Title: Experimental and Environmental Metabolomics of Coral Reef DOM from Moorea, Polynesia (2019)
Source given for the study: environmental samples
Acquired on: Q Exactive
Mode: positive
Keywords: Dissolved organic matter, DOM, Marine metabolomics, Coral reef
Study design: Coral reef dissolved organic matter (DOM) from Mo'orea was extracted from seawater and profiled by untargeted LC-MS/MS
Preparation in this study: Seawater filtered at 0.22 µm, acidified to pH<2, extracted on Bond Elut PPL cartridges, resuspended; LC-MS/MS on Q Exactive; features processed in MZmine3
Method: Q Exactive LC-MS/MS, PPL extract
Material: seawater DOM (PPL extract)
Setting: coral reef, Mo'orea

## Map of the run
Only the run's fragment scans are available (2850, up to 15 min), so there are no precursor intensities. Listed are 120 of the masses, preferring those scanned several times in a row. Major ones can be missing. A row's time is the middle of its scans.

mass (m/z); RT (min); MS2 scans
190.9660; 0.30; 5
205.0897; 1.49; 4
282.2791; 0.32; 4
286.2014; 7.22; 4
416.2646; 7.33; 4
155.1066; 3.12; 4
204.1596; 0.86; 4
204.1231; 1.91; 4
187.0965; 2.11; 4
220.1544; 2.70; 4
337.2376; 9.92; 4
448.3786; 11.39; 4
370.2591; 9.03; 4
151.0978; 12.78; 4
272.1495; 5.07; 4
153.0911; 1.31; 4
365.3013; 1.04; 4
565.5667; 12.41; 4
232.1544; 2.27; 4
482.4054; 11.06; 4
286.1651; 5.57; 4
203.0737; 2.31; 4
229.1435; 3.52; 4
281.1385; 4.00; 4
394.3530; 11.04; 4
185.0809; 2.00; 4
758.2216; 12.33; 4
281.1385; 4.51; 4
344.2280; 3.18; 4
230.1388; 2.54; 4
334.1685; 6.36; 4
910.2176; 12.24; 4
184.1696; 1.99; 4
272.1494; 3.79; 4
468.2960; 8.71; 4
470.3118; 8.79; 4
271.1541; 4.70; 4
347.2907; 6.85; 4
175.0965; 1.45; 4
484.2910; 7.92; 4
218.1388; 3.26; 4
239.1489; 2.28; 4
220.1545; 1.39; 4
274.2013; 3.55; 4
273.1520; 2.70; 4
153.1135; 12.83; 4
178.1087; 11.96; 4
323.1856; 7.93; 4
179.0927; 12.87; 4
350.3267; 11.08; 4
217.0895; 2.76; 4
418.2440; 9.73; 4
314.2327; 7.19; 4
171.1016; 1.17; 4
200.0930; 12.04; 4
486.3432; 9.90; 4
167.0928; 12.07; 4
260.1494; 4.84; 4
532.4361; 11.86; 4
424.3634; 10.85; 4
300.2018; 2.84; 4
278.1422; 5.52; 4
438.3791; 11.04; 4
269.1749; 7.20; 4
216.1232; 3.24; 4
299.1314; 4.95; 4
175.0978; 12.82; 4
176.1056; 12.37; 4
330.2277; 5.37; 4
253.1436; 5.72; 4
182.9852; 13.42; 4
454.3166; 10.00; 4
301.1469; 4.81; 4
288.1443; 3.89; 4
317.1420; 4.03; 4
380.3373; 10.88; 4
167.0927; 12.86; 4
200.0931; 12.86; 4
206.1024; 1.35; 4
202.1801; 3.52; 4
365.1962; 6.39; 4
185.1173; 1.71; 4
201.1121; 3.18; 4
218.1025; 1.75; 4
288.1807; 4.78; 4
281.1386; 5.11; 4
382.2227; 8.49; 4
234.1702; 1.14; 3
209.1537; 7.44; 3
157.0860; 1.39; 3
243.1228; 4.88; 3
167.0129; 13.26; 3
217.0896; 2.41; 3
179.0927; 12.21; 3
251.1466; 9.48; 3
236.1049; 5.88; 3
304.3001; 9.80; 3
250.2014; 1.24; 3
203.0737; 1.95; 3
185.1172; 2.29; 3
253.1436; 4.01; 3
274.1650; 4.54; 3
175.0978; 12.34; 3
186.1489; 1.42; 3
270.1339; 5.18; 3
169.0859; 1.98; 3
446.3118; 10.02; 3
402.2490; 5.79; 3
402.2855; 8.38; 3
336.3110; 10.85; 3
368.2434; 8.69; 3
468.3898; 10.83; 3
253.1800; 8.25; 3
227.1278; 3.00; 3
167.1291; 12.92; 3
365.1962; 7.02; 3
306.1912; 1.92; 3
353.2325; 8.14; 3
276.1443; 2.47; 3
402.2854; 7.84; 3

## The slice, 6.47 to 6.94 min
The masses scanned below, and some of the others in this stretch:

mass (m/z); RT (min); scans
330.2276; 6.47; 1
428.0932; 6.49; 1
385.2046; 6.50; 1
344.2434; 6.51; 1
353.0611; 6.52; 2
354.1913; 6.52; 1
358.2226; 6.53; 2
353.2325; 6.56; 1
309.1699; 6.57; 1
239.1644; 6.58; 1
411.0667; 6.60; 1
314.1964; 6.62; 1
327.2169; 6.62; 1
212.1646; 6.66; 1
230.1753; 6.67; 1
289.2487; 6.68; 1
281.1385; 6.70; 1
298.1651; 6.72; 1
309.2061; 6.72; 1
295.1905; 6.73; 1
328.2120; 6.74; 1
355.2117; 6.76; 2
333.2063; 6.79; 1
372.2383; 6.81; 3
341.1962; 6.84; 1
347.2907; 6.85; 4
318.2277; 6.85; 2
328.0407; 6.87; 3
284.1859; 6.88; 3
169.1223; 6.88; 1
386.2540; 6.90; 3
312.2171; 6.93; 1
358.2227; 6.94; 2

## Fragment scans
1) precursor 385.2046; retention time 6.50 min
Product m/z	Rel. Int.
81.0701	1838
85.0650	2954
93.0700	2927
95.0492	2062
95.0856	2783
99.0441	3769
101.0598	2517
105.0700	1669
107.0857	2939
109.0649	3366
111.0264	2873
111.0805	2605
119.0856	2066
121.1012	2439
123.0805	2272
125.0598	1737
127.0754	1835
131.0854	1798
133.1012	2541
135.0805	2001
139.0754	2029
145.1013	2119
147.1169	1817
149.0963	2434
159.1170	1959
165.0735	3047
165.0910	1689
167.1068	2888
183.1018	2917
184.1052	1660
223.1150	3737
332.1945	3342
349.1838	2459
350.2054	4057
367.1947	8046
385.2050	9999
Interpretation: Losses from the precursor: H2O to 367.1947, 2 H2O to 349.1838. Fragments with one fitting formula: 109.0649 C7H9O+, 107.0857 C8H11+, 99.0441 C5H7O2+, 93.0700 C7H9+, 85.0650 C5H9O+.

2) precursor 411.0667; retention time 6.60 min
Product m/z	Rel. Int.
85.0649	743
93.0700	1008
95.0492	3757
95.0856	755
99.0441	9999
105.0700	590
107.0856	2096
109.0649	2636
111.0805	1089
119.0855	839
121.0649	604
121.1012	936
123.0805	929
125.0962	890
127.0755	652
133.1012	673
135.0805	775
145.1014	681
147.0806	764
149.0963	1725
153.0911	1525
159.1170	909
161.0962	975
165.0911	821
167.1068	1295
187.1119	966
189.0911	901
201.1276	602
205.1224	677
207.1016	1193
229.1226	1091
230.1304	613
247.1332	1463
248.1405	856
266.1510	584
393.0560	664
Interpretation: Fragments with one fitting formula: 153.0911 C9H13O2+, 109.0649 C7H9O+, 107.0856 C8H11+, 99.0441 C5H7O2+, 95.0492 C6H7O+. Formula candidates: C16H20BrN4O4+, score 0.41; C19H20ClO6S+, score 0.21.

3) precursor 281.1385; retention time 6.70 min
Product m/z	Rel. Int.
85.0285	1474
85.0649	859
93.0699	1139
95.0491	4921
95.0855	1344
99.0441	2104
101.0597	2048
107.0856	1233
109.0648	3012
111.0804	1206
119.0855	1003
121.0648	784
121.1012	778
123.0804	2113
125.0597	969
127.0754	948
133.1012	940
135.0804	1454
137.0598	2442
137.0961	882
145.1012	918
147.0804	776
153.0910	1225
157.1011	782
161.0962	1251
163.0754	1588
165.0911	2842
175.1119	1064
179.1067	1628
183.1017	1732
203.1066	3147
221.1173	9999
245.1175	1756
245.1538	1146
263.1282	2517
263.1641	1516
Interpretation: The ion is C15H21O5+.

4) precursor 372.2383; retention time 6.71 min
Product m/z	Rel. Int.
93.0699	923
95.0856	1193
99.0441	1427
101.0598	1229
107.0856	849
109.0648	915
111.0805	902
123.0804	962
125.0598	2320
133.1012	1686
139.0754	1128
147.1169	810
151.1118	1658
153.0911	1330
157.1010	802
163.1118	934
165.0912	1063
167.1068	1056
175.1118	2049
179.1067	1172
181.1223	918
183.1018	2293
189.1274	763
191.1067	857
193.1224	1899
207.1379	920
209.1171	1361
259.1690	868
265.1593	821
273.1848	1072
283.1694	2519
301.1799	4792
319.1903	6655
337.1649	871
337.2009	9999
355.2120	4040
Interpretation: Fragment formulas: 337.2009 C19H29O5+, 319.1903 C19H27O4+, 301.1799 C19H25O3+. C19H34NO6+; most likely C19H30O6 as [M+NH4]+. No structure assigned.

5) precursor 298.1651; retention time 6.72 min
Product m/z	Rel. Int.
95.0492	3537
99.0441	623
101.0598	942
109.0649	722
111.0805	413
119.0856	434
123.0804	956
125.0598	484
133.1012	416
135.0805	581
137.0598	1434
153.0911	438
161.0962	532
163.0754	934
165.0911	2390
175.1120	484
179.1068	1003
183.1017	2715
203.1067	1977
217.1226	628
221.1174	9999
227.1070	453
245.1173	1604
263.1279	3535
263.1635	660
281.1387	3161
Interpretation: C15H24NO5+; most likely C15H20O5 as [M+NH4]+. No structure assigned.

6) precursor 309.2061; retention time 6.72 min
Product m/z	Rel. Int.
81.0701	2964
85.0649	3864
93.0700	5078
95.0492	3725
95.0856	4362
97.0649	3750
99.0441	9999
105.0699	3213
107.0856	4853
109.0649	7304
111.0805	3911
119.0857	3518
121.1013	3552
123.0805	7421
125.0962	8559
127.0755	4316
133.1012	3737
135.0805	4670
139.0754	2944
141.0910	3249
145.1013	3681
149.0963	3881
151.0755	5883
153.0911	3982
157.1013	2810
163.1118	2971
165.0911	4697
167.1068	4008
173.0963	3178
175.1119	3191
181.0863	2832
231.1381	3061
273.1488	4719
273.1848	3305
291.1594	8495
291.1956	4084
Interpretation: Fragment formulas: 151.0755 C9H11O2+, 109.0649 C7H9O+, 107.0856 C8H11+, 99.0441 C5H7O2+, 95.0856 C7H11+, 93.0700 C7H9+. The ion is C18H29O4+.

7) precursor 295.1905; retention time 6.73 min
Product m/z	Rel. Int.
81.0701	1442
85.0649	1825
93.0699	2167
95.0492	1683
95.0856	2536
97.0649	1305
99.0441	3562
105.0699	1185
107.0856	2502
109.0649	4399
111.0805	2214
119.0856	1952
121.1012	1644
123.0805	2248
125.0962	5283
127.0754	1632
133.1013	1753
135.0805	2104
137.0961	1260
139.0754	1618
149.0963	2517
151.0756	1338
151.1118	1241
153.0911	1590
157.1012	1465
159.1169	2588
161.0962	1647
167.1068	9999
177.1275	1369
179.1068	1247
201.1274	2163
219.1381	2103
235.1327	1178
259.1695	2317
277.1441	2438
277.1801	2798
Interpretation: C17H27O4+; most likely C17H26O4 as [M+H]+. No structure assigned.

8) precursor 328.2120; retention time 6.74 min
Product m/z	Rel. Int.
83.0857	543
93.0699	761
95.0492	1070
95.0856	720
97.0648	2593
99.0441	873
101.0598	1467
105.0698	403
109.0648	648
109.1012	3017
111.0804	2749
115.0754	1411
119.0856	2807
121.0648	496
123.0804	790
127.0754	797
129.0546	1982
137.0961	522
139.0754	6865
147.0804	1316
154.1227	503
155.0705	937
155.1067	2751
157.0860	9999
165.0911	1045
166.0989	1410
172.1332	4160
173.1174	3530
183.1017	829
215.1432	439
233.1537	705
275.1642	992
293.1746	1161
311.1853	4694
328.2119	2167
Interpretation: The ion is C17H30NO5+.

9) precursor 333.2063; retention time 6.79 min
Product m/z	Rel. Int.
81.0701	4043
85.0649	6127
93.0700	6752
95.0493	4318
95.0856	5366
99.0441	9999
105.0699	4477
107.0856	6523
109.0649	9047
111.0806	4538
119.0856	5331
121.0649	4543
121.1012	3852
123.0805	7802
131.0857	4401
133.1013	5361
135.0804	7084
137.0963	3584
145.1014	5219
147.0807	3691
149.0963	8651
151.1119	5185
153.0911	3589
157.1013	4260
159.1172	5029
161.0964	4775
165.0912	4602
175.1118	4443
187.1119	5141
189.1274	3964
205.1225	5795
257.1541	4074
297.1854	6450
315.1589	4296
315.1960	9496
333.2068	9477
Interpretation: The ion is C20H29O4+.

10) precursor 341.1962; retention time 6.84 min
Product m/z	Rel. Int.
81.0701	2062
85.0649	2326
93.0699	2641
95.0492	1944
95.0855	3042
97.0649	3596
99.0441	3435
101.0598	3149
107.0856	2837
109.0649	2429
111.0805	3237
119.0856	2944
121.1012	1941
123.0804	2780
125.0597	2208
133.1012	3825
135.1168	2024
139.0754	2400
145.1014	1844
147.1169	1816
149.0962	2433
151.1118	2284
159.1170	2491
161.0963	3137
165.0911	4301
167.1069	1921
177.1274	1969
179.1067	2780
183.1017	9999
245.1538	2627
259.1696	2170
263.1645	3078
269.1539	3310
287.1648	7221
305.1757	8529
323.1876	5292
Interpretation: The ion is C18H29O6+.

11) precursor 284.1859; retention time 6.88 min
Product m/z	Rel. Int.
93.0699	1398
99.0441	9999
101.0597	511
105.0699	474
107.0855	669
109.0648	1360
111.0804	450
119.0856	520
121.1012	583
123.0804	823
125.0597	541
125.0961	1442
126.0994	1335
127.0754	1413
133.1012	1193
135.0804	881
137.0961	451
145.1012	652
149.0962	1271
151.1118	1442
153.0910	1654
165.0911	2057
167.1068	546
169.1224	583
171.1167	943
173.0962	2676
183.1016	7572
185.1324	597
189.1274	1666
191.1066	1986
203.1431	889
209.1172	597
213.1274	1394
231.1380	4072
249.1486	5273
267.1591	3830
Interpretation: C15H26NO4+; most likely C15H22O4 as [M+NH4]+. No structure assigned.

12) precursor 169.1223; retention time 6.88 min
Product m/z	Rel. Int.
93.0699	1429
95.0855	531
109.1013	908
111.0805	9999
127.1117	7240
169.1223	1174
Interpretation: The ion is C10H17O2+.

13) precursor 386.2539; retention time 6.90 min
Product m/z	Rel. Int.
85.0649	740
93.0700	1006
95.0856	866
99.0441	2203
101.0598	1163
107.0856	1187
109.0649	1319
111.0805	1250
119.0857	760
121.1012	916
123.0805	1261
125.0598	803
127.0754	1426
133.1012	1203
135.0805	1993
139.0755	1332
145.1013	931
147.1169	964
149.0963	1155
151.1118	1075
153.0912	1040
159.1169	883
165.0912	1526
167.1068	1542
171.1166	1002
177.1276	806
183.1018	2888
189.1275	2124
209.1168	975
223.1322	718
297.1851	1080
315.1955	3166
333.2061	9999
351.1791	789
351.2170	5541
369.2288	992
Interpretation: C20H36NO6+; most likely C20H32O6 as [M+NH4]+. No structure assigned.

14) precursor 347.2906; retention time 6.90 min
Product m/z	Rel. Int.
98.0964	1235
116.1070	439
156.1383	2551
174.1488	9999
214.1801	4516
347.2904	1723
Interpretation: The ion is C18H39N2O4+.

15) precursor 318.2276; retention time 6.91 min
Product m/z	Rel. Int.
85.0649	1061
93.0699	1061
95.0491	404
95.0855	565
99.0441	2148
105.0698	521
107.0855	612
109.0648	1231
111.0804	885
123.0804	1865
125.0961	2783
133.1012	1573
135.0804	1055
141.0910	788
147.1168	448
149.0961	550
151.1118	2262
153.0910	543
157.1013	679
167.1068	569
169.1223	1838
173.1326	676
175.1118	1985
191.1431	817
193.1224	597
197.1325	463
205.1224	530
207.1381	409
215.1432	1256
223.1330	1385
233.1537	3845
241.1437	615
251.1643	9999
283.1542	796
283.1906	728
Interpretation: C16H32NO5+; most likely C16H28O5 as [M+NH4]+. No structure assigned.

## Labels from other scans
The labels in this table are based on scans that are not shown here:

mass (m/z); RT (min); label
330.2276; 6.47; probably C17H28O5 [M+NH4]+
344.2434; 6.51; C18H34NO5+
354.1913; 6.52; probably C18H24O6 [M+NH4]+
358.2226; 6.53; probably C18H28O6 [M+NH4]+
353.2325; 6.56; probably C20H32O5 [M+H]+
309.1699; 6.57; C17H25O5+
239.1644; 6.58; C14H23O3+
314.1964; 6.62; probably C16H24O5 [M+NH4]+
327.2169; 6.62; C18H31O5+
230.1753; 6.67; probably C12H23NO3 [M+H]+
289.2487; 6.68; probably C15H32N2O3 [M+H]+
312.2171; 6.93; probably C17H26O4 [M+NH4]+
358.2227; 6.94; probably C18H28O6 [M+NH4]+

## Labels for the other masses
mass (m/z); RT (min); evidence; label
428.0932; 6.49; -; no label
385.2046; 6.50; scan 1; no label
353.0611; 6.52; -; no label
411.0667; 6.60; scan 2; no label
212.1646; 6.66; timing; probably [M+H-H2O]+ of the molecule that gives 230.1753 (C12H23NO3)
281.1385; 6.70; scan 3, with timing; probably [M+H]+ of the molecule that gives 298.1651 (C15H20O5)
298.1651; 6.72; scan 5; probably C15H20O5 [M+NH4]+
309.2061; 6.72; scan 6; C18H29O4+
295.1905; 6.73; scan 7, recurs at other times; probably C17H26O4 [M+H]+ (perhaps background, or a peak's tail)
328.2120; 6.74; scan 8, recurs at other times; C17H30NO5+ (perhaps background, or a peak's tail)
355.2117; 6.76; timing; probably [M+H]+ of the molecule that gives 372.2383 (C19H30O6)
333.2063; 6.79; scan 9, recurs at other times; C20H29O4+ (perhaps background, or a peak's tail)
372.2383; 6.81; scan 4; probably C19H30O6 [M+NH4]+
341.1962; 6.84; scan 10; C18H29O6+
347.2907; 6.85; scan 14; C18H39N2O4+
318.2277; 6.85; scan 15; probably C16H28O5 [M+NH4]+
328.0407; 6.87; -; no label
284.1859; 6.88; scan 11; probably C15H22O4 [M+NH4]+
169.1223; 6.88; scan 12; C10H17O2+
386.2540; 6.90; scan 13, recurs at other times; probably C20H32O6 [M+NH4]+ (perhaps background, or a peak's tail)

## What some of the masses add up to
- At 6.67 min, 2 masses probably come from one molecule, C12H23NO3: 230.1753 [M+H]+ and 212.1646 [M+H-H2O]+.
- At 6.72 min, 2 masses probably come from one molecule, C15H20O5: 298.1651 [M+NH4]+ and 281.1385 [M+H]+.
- At 6.81 min, 2 masses probably come from one molecule, C19H30O6: 372.2383 [M+NH4]+ and 355.2117 [M+H]+.